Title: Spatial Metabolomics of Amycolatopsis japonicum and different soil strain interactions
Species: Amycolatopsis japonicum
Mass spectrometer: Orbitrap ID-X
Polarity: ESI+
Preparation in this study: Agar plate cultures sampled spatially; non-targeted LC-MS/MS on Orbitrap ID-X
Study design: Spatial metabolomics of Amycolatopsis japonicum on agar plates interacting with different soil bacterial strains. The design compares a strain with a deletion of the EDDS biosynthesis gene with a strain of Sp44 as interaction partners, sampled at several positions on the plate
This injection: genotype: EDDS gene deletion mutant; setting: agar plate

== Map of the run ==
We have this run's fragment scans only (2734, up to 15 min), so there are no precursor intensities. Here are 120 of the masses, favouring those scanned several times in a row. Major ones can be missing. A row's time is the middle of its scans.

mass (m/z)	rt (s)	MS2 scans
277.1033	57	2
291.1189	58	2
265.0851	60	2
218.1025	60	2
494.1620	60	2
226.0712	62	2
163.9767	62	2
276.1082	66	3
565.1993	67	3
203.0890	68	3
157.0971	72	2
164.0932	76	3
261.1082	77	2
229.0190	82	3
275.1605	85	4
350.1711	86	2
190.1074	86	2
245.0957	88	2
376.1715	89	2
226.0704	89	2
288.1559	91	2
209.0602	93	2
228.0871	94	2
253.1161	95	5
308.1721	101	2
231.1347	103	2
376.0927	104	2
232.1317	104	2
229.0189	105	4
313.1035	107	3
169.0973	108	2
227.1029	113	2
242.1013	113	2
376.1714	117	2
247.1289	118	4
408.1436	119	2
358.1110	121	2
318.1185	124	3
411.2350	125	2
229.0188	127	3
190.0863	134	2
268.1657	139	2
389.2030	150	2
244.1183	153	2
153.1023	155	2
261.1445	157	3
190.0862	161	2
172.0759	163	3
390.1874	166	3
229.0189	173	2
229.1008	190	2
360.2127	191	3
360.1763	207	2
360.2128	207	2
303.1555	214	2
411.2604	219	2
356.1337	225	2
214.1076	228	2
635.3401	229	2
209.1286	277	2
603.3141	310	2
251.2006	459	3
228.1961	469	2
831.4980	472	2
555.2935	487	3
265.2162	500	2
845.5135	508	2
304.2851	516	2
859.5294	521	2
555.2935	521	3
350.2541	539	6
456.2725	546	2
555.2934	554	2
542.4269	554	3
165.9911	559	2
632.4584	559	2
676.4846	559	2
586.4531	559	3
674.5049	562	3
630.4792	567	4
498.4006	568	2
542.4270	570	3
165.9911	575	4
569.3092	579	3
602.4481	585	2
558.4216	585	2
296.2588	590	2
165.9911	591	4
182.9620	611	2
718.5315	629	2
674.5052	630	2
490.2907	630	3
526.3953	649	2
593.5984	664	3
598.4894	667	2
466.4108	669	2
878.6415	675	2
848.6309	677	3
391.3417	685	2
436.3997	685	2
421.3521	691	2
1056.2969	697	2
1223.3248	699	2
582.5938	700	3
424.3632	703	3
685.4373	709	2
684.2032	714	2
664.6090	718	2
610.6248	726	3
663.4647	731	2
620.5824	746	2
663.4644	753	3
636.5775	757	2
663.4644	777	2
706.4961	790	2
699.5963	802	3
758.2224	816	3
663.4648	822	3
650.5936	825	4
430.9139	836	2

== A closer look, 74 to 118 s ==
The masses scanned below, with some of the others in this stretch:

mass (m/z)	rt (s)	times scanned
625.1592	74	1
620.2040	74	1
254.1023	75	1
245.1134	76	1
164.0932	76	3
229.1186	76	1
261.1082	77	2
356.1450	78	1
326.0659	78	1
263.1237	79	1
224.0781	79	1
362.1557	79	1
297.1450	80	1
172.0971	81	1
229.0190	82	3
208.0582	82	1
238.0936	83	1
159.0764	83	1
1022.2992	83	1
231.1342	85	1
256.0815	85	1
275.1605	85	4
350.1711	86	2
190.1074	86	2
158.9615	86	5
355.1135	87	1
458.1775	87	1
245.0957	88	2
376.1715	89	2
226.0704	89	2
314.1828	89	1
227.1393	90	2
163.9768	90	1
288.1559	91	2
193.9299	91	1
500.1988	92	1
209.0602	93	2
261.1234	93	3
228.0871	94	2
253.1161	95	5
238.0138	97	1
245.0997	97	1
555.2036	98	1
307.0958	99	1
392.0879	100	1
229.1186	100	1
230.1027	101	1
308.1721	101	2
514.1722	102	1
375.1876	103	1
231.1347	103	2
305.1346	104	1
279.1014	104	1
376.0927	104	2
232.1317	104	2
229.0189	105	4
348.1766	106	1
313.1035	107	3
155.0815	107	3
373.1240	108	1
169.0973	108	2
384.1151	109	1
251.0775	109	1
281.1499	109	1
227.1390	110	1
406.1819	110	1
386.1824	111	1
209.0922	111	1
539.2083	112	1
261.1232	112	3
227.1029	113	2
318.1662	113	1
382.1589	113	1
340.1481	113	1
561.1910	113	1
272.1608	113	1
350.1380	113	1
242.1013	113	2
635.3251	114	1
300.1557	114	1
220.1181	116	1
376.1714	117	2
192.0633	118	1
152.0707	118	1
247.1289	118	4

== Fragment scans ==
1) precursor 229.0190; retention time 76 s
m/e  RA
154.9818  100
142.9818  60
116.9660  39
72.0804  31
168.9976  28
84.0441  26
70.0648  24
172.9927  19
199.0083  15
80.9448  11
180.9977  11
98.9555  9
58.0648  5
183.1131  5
Neutral losses: CH2O to 199.0083, C2H4O2 to 168.9976. No formula scored well. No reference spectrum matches.

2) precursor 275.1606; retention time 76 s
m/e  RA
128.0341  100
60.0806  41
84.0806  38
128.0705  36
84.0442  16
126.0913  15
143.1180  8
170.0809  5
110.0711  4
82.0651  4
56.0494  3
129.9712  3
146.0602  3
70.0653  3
Composition C12H23N2O5+; not identified further. Confidence 0.93. Likely class: Carboxylic acids and derivatives.
Peak assignments:
- 60.0806 C3H10N+
- 84.0442 C4H6NO+
- 84.0806 C5H10N+
- 126.0913 C7H12NO+
- 128.0341 C5H6NO3+
- 128.0705 C6H10NO2+
- 143.1180 C7H15N2O+
- 170.0809 C8H12NO3+

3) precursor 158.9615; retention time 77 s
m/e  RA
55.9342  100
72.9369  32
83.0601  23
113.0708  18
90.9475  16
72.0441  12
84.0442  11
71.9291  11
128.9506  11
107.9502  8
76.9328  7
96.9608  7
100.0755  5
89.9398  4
Reads as salt cluster ion. Confidence 0.80.

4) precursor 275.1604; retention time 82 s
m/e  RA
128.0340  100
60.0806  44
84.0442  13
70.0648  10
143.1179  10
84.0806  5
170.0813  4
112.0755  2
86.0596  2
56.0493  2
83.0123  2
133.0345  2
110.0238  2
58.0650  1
Tentative composition C12H23N2O5+. Confidence 0.81.
Peak assignments:
- 60.0806 C3H10N+
- 70.0648 C4H8N+
- 84.0442 C4H6NO+
- 84.0806 C5H10N+
- 128.0340 C5H6NO3+
- 143.1179 C7H15N2O+

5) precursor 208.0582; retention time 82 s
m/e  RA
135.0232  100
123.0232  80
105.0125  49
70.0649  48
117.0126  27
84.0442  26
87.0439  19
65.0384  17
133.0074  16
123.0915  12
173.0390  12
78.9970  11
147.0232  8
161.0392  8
Composition C8H11NNaO4+; not identified further. Another ion of the same compound would help confirm this. Much of the strong signal is not assigned to this ion.

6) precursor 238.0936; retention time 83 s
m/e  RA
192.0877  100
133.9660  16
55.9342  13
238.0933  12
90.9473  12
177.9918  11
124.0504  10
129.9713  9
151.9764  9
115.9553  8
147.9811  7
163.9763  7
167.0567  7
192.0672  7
Tentative composition C9H12N5O3+. The call may need more than this one scan. Confidence 0.79.
Peak assignments:
- 124.0504 C5H6N3O+
- 167.0567 C6H7N4O2+ (loss of C3H5NO)
- 192.0877 C8H10N5O+ (loss of CH2O2)
- 238.0933 precursor

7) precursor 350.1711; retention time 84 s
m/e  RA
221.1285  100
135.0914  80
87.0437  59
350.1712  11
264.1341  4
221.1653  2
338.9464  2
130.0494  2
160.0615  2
Tentative composition C17H24N3O5+. Another ion of the same compound would help confirm this. Confidence 0.66.
Peak assignments:
- 87.0437 C4H7O2+
- 135.0914 C8H11N2+
- 221.1285 C12H17N2O2+
- 264.1341 C13H18N3O3+ (loss of C4H6O2)
- 350.1712 precursor

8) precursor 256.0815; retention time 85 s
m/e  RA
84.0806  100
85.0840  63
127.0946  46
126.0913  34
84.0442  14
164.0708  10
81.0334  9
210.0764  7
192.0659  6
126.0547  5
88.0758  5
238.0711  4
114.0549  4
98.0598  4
Tentative composition C11H14NO6+. Confidence 0.86. Likely class: Carboxylic acids and derivatives.
Peak assignments:
- 81.0334 C5H5O+
- 84.0442 C4H6NO+
- 84.0806 C5H10N+
- 88.0758 C4H10NO+
- 98.0598 C5H8NO+
- 114.0549 C5H8NO2+
- 126.0547 C6H8NO2+
- 126.0913 C7H12NO+
- 164.0708 C9H10NO2+ (loss of C2H4O4)
- 192.0659 C10H10NO3+ (loss of CH2O2 + H2O)
- 210.0764 C10H12NO4+ (loss of CH2O2)
- 238.0711 C11H12NO5+ (loss of H2O)
Possible structures for C11H13NO6 [M+H]+ (probability):
- Diroximel, COC(=O)C=CC(=O)OCCN1C(=O)CCC1=O, p=0.22
- other, p=0.78

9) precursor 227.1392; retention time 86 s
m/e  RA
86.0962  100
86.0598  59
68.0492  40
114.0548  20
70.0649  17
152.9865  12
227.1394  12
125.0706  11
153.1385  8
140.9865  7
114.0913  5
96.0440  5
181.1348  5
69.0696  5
Level 3: C11H18N2O3 | [M+H]+ | cyclo(L-Leu-L-4-Hyp) or isomer | CC(C)CC1NC(=O)C2CC(O)CN2C1=O. Belongs to Carboxylic acids and derivatives.
Peak assignments:
- 68.0492 C4H6N+
- 69.0696 C5H9+
- 70.0649 C4H8N+
- 86.0598 C4H8NO+
- 86.0962 C5H12N+
- 96.0440 C5H6NO+
- 114.0548 C5H8NO2+
- 114.0913 C6H12NO+
- 153.1385 C9H17N2+ (loss of C2H2O3)
- 227.1394 precursor

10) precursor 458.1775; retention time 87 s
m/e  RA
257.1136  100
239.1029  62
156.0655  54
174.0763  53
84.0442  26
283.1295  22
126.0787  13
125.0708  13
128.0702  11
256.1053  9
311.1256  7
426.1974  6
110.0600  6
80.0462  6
Small ions: 156.0655 C7H10NO3+, 128.0702 C6H10NO2+, 125.0708 C6H9N2O+, 110.0600 C6H8NO+, 84.0442 C4H6NO+. Possible markers: 84.0442 (glutamate or glutamine fragment). No formula scored well. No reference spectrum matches.

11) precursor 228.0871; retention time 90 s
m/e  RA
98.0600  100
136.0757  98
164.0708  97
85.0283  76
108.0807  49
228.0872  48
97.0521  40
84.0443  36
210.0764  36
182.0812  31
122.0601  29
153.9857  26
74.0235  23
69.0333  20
Composition C10H14NO5+; not identified further. Confidence 1.00. Likely class: Carboxylic acids and derivatives.
Peak assignments:
- 69.0333 C4H5O+
- 74.0235 C2H4NO2+
- 84.0443 C4H6NO+
- 85.0283 C4H5O2+
- 98.0600 C5H8NO+
- 108.0807 C7H10N+
- 122.0601 C7H8NO+
- 136.0757 C8H10NO+ (loss of C2H4O4)
- 164.0708 C9H10NO2+ (loss of CH2O2 + H2O)
- 182.0812 C9H12NO3+ (loss of CH2O2)
- 210.0764 C10H12NO4+ (loss of H2O)
- 228.0872 precursor

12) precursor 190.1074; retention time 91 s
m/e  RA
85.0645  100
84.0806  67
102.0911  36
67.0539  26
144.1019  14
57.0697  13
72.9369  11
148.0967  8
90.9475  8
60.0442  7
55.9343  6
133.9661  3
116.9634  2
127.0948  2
Composition C8H16NO4+; not identified further. Confidence 1.00.
Peak assignments:
- 57.0697 C4H9+
- 60.0442 C2H6NO+
- 67.0539 C5H7+
- 84.0806 C5H10N+
- 85.0645 C5H9O+
- 102.0911 C5H12NO+ (loss of C3H4O3)
- 144.1019 C7H14NO2+ (loss of CH2O2)
- 148.0967 C6H14NO3+ (loss of C2H2O)

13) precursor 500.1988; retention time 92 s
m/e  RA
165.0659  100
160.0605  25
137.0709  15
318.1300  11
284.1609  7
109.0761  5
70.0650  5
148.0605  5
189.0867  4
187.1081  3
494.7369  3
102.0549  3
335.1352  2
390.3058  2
Small ions: 160.0605 C6H10NO4+, 137.0709 C7H9N2O+, 109.0761 C6H9N2+. Candidate ion formulas, none certain: C20H30N5O10+, score 0.23. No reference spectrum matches.

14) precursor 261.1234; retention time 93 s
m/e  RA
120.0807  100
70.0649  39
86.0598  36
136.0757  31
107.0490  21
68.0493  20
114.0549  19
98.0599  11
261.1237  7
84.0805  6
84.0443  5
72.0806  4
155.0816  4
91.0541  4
Ion C14H17N2O3+, likely [M+H]+ of C14H16N2O3; structure open. Confidence 0.93. Likely class: Carboxylic acids and derivatives.
Peak assignments:
- 68.0493 C4H6N+
- 70.0649 C4H8N+
- 72.0806 C4H10N+
- 84.0443 C4H6NO+
- 84.0805 C5H10N+
- 86.0598 C4H8NO+
- 91.0541 C7H7+
- 98.0599 C5H8NO+
- 107.0490 C7H7O+
- 114.0549 C5H8NO2+
- 120.0807 C8H10N+
- 136.0757 C8H10NO+
- 155.0816 C7H11N2O2+
- 261.1237 precursor

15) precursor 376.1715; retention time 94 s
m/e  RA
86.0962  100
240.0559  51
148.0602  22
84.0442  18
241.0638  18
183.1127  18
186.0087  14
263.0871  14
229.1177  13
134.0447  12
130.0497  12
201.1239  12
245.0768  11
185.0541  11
Ion C15H26N3O8+, likely [M+H]+ of C15H25N3O8; structure open. Confidence 0.98. Likely class: Polypeptides.
Peak assignments:
- 84.0442 C4H6NO+
- 86.0962 C5H12N+
- 130.0497 C5H8NO3+
- 134.0447 C4H8NO4+
- 148.0602 C5H10NO4+
- 183.1127 C9H15N2O2+
- 201.1239 C9H17N2O3+
- 229.1177 C10H17N2O4+
- 245.0768 C9H13N2O6+
- 263.0871 C9H15N2O7+
Possible structures for C15H25N3O8 [M+H]+ (probability):
- Leu-Glu-Asp, CC(C)CC(N)C(=O)NC(CCC(=O)O)C(=O)NC(CC(=O)O)C(=O)O, p=0.43
- Ile-Glu-Asp, CCC(C)C(N)C(=O)NC(CCC(=O)O)C(=O)NC(CC(=O)O)C(=O)O, p=0.03
- other, p=0.54

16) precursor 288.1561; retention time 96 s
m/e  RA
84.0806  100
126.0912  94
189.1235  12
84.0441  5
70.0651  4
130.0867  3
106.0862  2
Ion C12H22N3O5+, likely [M+H]+ of C12H21N3O5; structure open. Confidence 1.00. Likely class: Carboxylic acids and derivatives.
Peak assignments:
- 84.0441 C4H6NO+
- 84.0806 C5H10N+
- 126.0912 C7H12NO+
- 189.1235 C8H17N2O3+ (loss of C4H5NO2)
Possible structures for C12H21N3O5 [M+H]+ (probability):
- CC(=O)NCCCCC(NC(=O)CNC(C)=O)C(=O)O (in silico), p=0.18
- other, p=0.82

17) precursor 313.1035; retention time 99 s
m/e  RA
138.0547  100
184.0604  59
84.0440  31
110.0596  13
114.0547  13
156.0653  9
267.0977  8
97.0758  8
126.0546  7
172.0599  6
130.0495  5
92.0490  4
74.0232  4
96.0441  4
Composition C13H17N2O7+; not identified further. Confidence 0.99. Likely class: Carboxylic acids and derivatives.
Peak assignments:
- 74.0232 C2H4NO2+
- 84.0440 C4H6NO+
- 92.0490 C6H6N+
- 97.0758 C5H9N2+
- 110.0596 C6H8NO+
- 114.0547 C5H8NO2+
- 126.0546 C6H8NO2+
- 130.0495 C5H8NO3+
- 138.0547 C7H8NO2+
- 156.0653 C7H10NO3+
- 172.0599 C7H10NO4+
- 184.0604 C8H10NO4+
- 267.0977 C12H15N2O5+ (loss of CH2O2)

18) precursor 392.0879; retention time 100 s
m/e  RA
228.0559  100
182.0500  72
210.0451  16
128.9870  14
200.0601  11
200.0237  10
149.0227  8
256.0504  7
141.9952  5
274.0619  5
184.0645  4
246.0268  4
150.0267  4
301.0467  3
Reads as iron adduct ion (FeC13H24N2O8+). Confidence 0.71.

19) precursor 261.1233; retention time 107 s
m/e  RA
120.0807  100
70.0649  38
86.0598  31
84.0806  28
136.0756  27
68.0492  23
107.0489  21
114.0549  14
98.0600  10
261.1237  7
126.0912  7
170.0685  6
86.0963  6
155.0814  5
Composition C14H17N2O3+; not identified further. Confidence 1.00. Likely class: Carboxylic acids and derivatives.
Peak assignments:
- 68.0492 C4H6N+
- 70.0649 C4H8N+
- 84.0806 C5H10N+
- 86.0598 C4H8NO+
- 86.0963 C5H12N+
- 98.0600 C5H8NO+
- 107.0489 C7H7O+
- 114.0549 C5H8NO2+
- 120.0807 C8H10N+
- 126.0912 C7H12NO+
- 136.0756 C8H10NO+
- 155.0814 C7H11N2O2+
- 261.1237 precursor

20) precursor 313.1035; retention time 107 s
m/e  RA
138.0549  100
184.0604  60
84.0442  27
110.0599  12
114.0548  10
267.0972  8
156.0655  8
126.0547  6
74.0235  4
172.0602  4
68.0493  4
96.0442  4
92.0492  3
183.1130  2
Composition C13H17N2O7+; not identified further. Confidence 0.99. Likely class: Carboxylic acids and derivatives.
Peak assignments:
- 68.0493 C4H6N+
- 74.0235 C2H4NO2+
- 84.0442 C4H6NO+
- 110.0599 C6H8NO+
- 114.0548 C5H8NO2+
- 126.0547 C6H8NO2+
- 138.0549 C7H8NO2+
- 156.0655 C7H10NO3+
- 172.0602 C7H10NO4+
- 184.0604 C8H10NO4+
- 267.0972 C12H15N2O5+ (loss of CH2O2)

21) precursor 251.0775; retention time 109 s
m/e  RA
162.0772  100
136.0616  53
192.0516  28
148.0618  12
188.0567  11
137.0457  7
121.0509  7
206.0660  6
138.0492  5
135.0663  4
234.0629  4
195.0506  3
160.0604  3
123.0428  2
Small ions: 148.0618 C6H6N5+, 137.0457 C5H5N4O+, 121.0509 C5H5N4+. No formula scored well. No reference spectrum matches.

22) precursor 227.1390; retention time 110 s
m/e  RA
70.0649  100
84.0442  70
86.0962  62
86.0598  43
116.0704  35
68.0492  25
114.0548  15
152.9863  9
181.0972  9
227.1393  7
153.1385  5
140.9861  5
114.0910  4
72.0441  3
Ion C11H19N2O3+, likely [M+H]+ of C11H18N2O3; structure open. Confidence 0.96. Likely class: Carboxylic acids and derivatives.
Peak assignments:
- 68.0492 C4H6N+
- 70.0649 C4H8N+
- 84.0442 C4H6NO+
- 86.0598 C4H8NO+
- 86.0962 C5H12N+
- 114.0548 C5H8NO2+
- 116.0704 C5H10NO2+
- 153.1385 C9H17N2+ (loss of C2H2O3)
- 181.0972 C9H13N2O2+ (loss of C2H6O)
- 227.1393 precursor
Possible structures for C11H18N2O3 [M+H]+ (probability):
- CC(C)CC1NC(=O)C2C(O)CCN2C1=O, p=0.09
- cyclo(2-Hydroxy-Pro-Leu), CC(C)CC1NC(=O)C2(O)CCCN2C1=O, p=0.07
- other, p=0.84

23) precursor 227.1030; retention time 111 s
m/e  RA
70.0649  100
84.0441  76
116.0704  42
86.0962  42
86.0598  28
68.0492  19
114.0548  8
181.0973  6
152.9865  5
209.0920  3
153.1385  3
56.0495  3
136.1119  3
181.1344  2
C10H14N2O4, [M+H]+: PyroGlu-Pro or an isomer (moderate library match). O=C1CCC(C(=O)N2CCCC2C(=O)O)N1. Belongs to Carboxylic acids and derivatives.
Peak assignments:
- 56.0495 C3H6N+
- 70.0649 C4H8N+
- 84.0441 C4H6NO+
- 86.0598 C4H8NO+
- 86.0962 C5H12N+
- 116.0704 C5H10NO2+
- 181.0973 C9H13N2O2+ (loss of CH2O2)
- 209.0920 C10H13N2O3+ (loss of H2O)

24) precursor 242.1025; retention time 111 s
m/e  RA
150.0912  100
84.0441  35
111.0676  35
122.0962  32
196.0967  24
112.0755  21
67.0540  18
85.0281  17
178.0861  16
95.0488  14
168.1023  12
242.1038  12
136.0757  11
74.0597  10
Composition C11H16NO5+; not identified further. Confidence 0.99. Likely class: Carboxylic acids and derivatives.
Peak assignments:
- 67.0540 C5H7+
- 74.0597 C3H8NO+
- 84.0441 C4H6NO+
- 85.0281 C4H5O2+
- 95.0488 C6H7O+
- 112.0755 C6H10NO+
- 122.0962 C8H12N+
- 136.0757 C8H10NO+
- 150.0912 C9H12NO+ (loss of C2H4O4)
- 168.1023 C9H14NO2+ (loss of C2H2O3)
- 178.0861 C10H12NO2+ (loss of CH2O2 + H2O)
- 196.0967 C10H14NO3+ (loss of CH2O2)
- 242.1038 precursor

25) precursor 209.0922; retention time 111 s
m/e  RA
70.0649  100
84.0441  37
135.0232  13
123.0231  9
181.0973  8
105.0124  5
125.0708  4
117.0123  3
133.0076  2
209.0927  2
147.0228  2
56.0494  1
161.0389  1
Appears at about the same time as scan 23, and together they fit one molecule, C10H14N2O4, as [M+H]+ there and [M+H-H2O]+ here. That would make the ion C10H13N2O3+.
Peak assignments:
- 70.0649 C4H8N+
- 84.0441 C4H6NO+
- 125.0708 C6H9N2O+ (loss of C4H4O2)
- 181.0973 C9H13N2O2+ (loss of CO)
- 209.0927 precursor
Possible structures (probability):
- 1,7-diazatricyclo[7.3.0.03,7]dodecane-2,6,8-trione, O=C1C2CCC(=O)N2C(=O)C2CCCN12 as [M+H]+, p=0.21
- Cyclo(Pro-Glu), O=C(O)CCC1NC(=O)C2CCCN2C1=O as [M+H-H2O]+, p=0.10
- PyroGlu-Pro, O=C1CCC(C(=O)N2CCCC2C(=O)O)N1 as [M+H-H2O]+, p=0.06
- other, p=0.63

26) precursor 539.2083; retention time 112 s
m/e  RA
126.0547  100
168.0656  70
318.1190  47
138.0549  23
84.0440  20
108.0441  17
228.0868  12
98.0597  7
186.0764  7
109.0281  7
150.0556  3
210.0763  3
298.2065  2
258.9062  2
Ion C21H35N2O14+, likely [M+H]+ of C21H34N2O14; structure open. Confidence 0.99. Likely class: Organooxygen compounds.
Peak assignments:
- 84.0440 C4H6NO+
- 98.0597 C5H8NO+
- 108.0441 C6H6NO+
- 109.0281 C6H5O2+
- 126.0547 C6H8NO2+
- 138.0549 C7H8NO2+
- 168.0656 C8H10NO3+
- 186.0764 C8H12NO4+
- 228.0868 C10H14NO5+
Possible structures for C21H34N2O14 [M+H]+ (probability):
- (DAG)(NAM)-None, CC(=O)NC1C(OC2C(CO)OC(O)C(NC(C)=O)C2OC(C)C(=O)O)OC(COC(C)=O)C(O)C1O, p=0.12
- CC(=O)NC1C(O)OC(CO)C(OC2OC(COC(C)=O)C(O)C(OC(C)C(=O)O)C2NC(C)=O)C1O (in silico), p=0.08
- (NAG)(DAM)-None, CC(=O)NC1C(OC2C(COC(C)=O)OC(O)C(NC(C)=O)C2OC(C)C(=O)O)OC(CO)C(O)C1O, p=0.05
- other, p=0.75

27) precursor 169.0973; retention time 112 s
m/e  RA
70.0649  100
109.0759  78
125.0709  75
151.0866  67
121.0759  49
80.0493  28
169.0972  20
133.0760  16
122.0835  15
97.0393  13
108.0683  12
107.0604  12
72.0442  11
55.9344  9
Ion C8H13N2O2+, likely [M+H]+ of C8H12N2O2; structure open. Confidence 0.93. Likely class: Diazines.
Peak assignments:
- 70.0649 C4H8N+ (loss of C4H5NO2)
- 72.0442 C3H6NO+ (loss of C5H7NO)
- 80.0493 C5H6N+ (loss of C3H7NO2)
- 97.0393 C4H5N2O+ (loss of C4H8O)
- 107.0604 C6H7N2+ (loss of C2H6O2)
- 108.0683 C6H8N2+•
- 109.0759 C6H9N2+ (loss of C2H4O2)
- 121.0759 C7H9N2+ (loss of CH4O2)
- 122.0835 C7H10N2+•
- 125.0709 C6H9N2O+ (loss of C2H4O)
- 133.0760 C8H9N2+ (loss of 2 H2O)
- 151.0866 C8H11N2O+ (loss of H2O)
- 169.0972 precursor
Possible structures for C8H12N2O2 [M+H]+ (probability):
- 2-[5-(2-hydroxyethyl)pyrazin-2-yl]ethanol, OCCc1cnc(CCO)cn1, p=0.24
- 2-[6-(2-hydroxyethyl)pyrazin-2-yl]ethanol, OCCc1cncc(CCO)n1, p=0.15
- 2-[3-(2-hydroxyethyl)pyrazin-2-yl]ethanol, OCCc1nccnc1CCO, p=0.04
- other, p=0.57

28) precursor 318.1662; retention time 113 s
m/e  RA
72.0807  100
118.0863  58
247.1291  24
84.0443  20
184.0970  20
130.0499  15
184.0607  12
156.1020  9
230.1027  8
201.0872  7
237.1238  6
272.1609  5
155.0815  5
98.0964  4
Ion C13H24N3O6+, likely [M+H]+ of C13H23N3O6; structure open. Confidence 1.00. Likely class: Carboxylic acids and derivatives.
Peak assignments:
- 72.0807 C4H10N+
- 84.0443 C4H6NO+
- 98.0964 C6H12N+
- 118.0863 C5H12NO2+
- 130.0499 C5H8NO3+
- 155.0815 C7H11N2O2+
- 156.1020 C8H14NO2+
- 184.0607 C8H10NO4+
- 184.0970 C9H14NO3+
- 201.0872 C8H13N2O4+
- 230.1027 C10H16NO5+ (loss of C3H8N2O)
- 237.1238 C12H17N2O3+
- 247.1291 C10H19N2O5+ (loss of C3H5NO)
- 272.1609 C12H22N3O4+ (loss of CH2O2)
Possible structures for C13H23N3O6 [M+H]+ (probability):
- CC(N)C(=O)NC(CCC(=O)NC(C(=O)O)C(C)C)C(=O)O (in silico), p=0.20
- Ala-Glu-Val, CC(N)C(=O)NC(CCC(=O)O)C(=O)NC(C(=O)O)C(C)C, p=0.05
- other, p=0.75

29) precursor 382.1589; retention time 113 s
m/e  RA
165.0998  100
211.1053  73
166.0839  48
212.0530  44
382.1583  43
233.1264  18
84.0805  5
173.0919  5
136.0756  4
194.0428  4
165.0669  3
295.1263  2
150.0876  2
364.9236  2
Ion C15H25N3NaO7+, likely [M+Na]+ of C15H25N3O7; structure open. Confidence 1.00. Likely class: Carboxylic acids and derivatives.
Peak assignments:
- 84.0805 C5H10N+
- 136.0756 C8H10NO+
- 165.0998 C7H14N2NaO+
- 166.0839 C7H13NNaO2+
- 173.0919 C7H13N2O3+
- 194.0428 C7H9NNaO4+
- 211.1053 C8H16N2NaO3+
- 212.0530 C7H11NNaO5+
- 233.1264 C11H18N2NaO2+
- 382.1583 precursor

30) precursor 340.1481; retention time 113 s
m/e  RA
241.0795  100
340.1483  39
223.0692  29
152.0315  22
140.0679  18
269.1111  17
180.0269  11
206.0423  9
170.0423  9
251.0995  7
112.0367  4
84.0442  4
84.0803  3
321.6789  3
Elutes with scan 28, and together they fit one molecule, C13H23N3O6, as [M+H]+ there and [M+Na]+ here. So this ion is probably C13H23N3NaO6+.
Peak assignments:
- 112.0367 C3H7NNaO2+
- 140.0679 C5H11NNaO2+
- 152.0315 C5H7NNaO3+
- 170.0423 C5H9NNaO4+
- 180.0269 C6H7NNaO4+
- 206.0423 C8H9NNaO4+
- 223.0692 C8H12N2NaO4+
- 241.0795 C8H14N2NaO5+ (loss of C5H9NO)
- 251.0995 C10H16N2NaO4+ (loss of C3H7NO2)
- 269.1111 C10H18N2NaO5+ (loss of C3H5NO)
- 340.1483 precursor

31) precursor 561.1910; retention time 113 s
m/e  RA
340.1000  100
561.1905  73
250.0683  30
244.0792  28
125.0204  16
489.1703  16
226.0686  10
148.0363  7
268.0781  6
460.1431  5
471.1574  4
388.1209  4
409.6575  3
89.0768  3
Comes out with scan 26, and together they fit one molecule, C21H34N2O14, as [M+H]+ there and [M+Na]+ here. That would make the ion C21H34N2NaO14+.
Peak assignments:
- 125.0204 C4H6NaO3+
- 148.0363 C6H7NNaO2+
- 226.0686 C8H13NNaO5+
- 244.0792 C8H15NNaO6+
- 250.0683 C10H13NNaO5+
- 268.0781 C10H15NNaO6+
- 340.1000 C13H19NNaO8+
- 471.1574 C18H28N2NaO11+ (loss of C3H6O3)
- 489.1703 C20H29N2O12+
- 561.1905 precursor
Possible structures for C21H34N2O14 [M+Na]+ (probability):
- CC(=O)NC1C(O)OC(CO)C(OC2OC(COC(C)=O)C(O)C(OC(C)C(=O)O)C2NC(C)=O)C1O (in silico), p=0.13
- (NAG)(DAM)-None, CC(=O)NC1C(OC2C(COC(C)=O)OC(O)C(NC(C)=O)C2OC(C)C(=O)O)OC(CO)C(O)C1O, p=0.12
- (DAG)(NAM)-None, CC(=O)NC1C(OC2C(CO)OC(O)C(NC(C)=O)C2OC(C)C(=O)O)OC(COC(C)=O)C(O)C1O, p=0.04
- other, p=0.71

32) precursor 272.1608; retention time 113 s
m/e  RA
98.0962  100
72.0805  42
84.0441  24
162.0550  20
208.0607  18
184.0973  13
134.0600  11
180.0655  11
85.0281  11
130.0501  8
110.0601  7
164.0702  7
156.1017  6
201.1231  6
Composition C12H22N3O4+; not identified further. Confidence 0.96.
Peak assignments:
- 72.0805 C4H10N+
- 84.0441 C4H6NO+
- 85.0281 C4H5O2+
- 98.0962 C6H12N+
- 110.0601 C6H8NO+
- 130.0501 C5H8NO3+
- 134.0600 C8H8NO+
- 156.1017 C8H14NO2+
- 162.0550 C9H8NO2+
- 164.0702 C9H10NO2+
- 180.0655 C9H10NO3+
- 184.0973 C9H14NO3+ (loss of C3H8N2O)
- 201.1231 C9H17N2O3+ (loss of C3H5NO)

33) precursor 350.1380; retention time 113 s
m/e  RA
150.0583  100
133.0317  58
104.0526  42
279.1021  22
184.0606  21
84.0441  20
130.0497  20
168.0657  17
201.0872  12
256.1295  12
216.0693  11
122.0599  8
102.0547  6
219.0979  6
Ion C13H24N3O6S+, likely [M+H]+ of C13H23N3O6S; structure open. Confidence 1.00. Likely class: Carboxylic acids and derivatives.
Peak assignments:
- 84.0441 C4H6NO+
- 102.0547 C4H8NO2+
- 104.0526 C4H10NS+
- 122.0599 C7H8NO+
- 130.0497 C5H8NO3+
- 133.0317 C5H9O2S+
- 150.0583 C5H12NO2S+
- 168.0657 C8H10NO3+
- 184.0606 C8H10NO4+
- 201.0872 C8H13N2O4+
- 216.0693 C9H14NO3S+
- 219.0979 C8H15N2O5+
- 256.1295 C11H18N3O4+ (loss of C2H6O2S)
Possible structures for C13H23N3O6S [M+H]+ (probability):
- CSCCC(NC(=O)CCC(NC(=O)C(C)N)C(=O)O)C(=O)O (in silico), p=0.22
- other, p=0.78

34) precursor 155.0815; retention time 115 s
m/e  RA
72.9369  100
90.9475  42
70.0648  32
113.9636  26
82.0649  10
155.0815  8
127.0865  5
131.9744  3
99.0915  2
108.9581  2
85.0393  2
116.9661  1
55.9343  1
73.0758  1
Tentative composition C7H11N2O2+. Much of the strong signal is not assigned to this ion.

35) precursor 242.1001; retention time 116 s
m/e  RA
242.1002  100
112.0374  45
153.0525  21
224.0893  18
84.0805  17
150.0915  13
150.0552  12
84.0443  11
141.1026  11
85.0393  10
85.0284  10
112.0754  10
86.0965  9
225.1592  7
[M+Na]+ of C9H17NO5, probably pantothenic acid, CC(C)(CO)C(O)C(=O)NCCC(=O)O. Confidence 0.72. Likely class: Organooxygen compounds.
Peak assignments:
- 84.0443 C4H6NO+
- 84.0805 C5H10N+
- 85.0284 C4H5O2+
- 86.0965 C5H12N+
- 112.0374 C3H7NNaO2+
- 112.0754 C6H10NO+
- 150.0552 C8H8NO2+
- 150.0915 C9H12NO+
- 153.0525 C6H10NaO3+ (loss of C3H7NO2)
- 224.0893 C9H15NNaO4+ (loss of H2O)
- 242.1002 precursor
Possible structures for C9H17NO5 [M+Na]+ (probability):
- pantothenic acid, CC(C)(CO)C(O)C(=O)NCCC(=O)O, p=0.72
- 3-[(2,4-dihydroxy-4-methylpentanoyl)amino]propanoic acid, CC(C)(O)CC(O)C(=O)NCCC(=O)O, p=0.06
- CC(C)(CO)C(O)C(=O)OCCC(N)=O, p=0.05
- other, p=0.17

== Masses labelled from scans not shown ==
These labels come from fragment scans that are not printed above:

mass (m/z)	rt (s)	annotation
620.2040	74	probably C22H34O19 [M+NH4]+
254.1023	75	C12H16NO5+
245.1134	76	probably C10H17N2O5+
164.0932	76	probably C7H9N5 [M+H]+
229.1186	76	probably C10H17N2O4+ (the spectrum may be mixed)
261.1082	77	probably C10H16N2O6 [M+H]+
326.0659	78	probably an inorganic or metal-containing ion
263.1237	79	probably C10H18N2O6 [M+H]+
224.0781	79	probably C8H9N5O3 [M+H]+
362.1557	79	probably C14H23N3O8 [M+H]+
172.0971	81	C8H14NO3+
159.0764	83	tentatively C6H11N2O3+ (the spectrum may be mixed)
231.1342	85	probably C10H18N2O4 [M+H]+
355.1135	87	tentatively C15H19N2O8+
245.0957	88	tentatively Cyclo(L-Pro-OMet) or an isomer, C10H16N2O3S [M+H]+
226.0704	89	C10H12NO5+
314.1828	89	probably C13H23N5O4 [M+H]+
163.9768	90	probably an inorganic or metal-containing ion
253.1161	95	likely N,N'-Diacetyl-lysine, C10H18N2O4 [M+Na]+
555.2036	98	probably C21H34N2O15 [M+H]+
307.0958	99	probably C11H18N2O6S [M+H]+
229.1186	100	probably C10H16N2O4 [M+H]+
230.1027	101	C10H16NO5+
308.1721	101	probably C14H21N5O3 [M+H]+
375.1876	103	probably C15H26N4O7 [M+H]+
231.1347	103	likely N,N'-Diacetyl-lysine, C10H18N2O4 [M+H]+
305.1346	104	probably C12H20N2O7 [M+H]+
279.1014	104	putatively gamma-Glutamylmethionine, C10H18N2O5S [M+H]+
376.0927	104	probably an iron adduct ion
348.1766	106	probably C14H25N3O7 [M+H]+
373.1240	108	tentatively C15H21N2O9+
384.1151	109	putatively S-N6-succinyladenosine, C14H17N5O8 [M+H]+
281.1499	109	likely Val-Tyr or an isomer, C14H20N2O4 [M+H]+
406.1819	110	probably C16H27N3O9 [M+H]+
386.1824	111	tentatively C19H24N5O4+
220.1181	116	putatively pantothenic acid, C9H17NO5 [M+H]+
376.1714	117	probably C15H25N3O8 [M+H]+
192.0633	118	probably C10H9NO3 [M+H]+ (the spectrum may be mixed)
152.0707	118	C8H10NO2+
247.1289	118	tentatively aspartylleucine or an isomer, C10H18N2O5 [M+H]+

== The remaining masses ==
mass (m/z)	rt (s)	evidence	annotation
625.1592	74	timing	probably [M+Na]+ of the molecule that gives 620.2040 (C22H34O19)
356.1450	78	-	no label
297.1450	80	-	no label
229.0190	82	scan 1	no label
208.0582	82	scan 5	probably C8H11NNaO4+ (the spectrum may be mixed)
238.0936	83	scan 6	tentatively C9H12N5O3+
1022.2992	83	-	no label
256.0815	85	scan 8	tentatively C11H14NO6+
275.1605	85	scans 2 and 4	C12H23N2O5+
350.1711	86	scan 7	tentatively C17H24N3O5+
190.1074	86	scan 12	C8H16NO4+
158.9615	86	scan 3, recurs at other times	probably a salt cluster ion (perhaps background, or a peak's tail)
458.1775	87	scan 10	no label
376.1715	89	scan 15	probably C15H25N3O8 [M+H]+
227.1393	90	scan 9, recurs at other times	tentatively cyclo(L-Leu-L-4-Hyp) or an isomer, C11H18N2O3 [M+H]+ (perhaps background, or a peak's tail)
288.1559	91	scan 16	probably C12H21N3O5 [M+H]+
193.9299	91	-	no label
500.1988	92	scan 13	no label
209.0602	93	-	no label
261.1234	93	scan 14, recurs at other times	probably C14H16N2O3 [M+H]+ (perhaps background, or a peak's tail)
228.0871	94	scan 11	C10H14NO5+
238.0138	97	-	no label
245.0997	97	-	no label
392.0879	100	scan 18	probably an iron adduct ion
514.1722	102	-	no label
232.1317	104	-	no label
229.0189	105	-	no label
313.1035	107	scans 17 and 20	C13H17N2O7+
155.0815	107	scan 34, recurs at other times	tentatively C7H11N2O2+ (the spectrum may be mixed) (perhaps background, or a peak's tail)
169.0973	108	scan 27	probably C8H12N2O2 [M+H]+
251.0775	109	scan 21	no label
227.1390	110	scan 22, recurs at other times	probably C11H18N2O3 [M+H]+ (perhaps background, or a peak's tail)
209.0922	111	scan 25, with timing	probably [M+H-H2O]+ of the molecule that gives 227.1029 (tentatively PyroGlu-Pro or an isomer)
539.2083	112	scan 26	probably C21H34N2O14 [M+H]+
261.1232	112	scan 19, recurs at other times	C14H17N2O3+ (perhaps background, or a peak's tail)
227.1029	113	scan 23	tentatively PyroGlu-Pro or an isomer, C10H14N2O4 [M+H]+
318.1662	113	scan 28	probably C13H23N3O6 [M+H]+
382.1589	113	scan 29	probably C15H25N3O7 [M+Na]+
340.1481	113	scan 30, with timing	probably [M+Na]+ of the molecule that gives 318.1662 (C13H23N3O6)
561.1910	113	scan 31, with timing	probably [M+Na]+ of the molecule that gives 539.2083 (C21H34N2O14)
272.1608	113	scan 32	C12H22N3O4+
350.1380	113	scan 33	probably C13H23N3O6S [M+H]+
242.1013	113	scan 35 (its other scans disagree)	likely pantothenic acid, C9H17NO5 [M+Na]+
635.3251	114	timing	probably [2M+H]+ of the molecule that gives 318.1662 (C13H23N3O6)
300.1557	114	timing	probably [M+H-H2O]+ of the molecule that gives 318.1662 (C13H23N3O6)

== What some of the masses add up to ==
- At 74 s, 2 masses probably come from one molecule, C22H34O19: 620.2040 [M+NH4]+ and 625.1592 [M+Na]+.
- At 112 s, 2 masses probably come from one molecule, C21H34N2O14: 539.2083 [M+H]+ and 561.1910 [M+Na]+.
- At 113 s, 2 masses probably come from one molecule, tentatively PyroGlu-Pro or an isomer (C10H14N2O4): 227.1029 [M+H]+ and 209.0922 [M+H-H2O]+.
- At 113 s, 4 masses probably come from one molecule, C13H23N3O6: 318.1662 [M+H]+, 340.1481 [M+Na]+, 300.1557 [M+H-H2O]+ and 635.3251 [2M+H]+.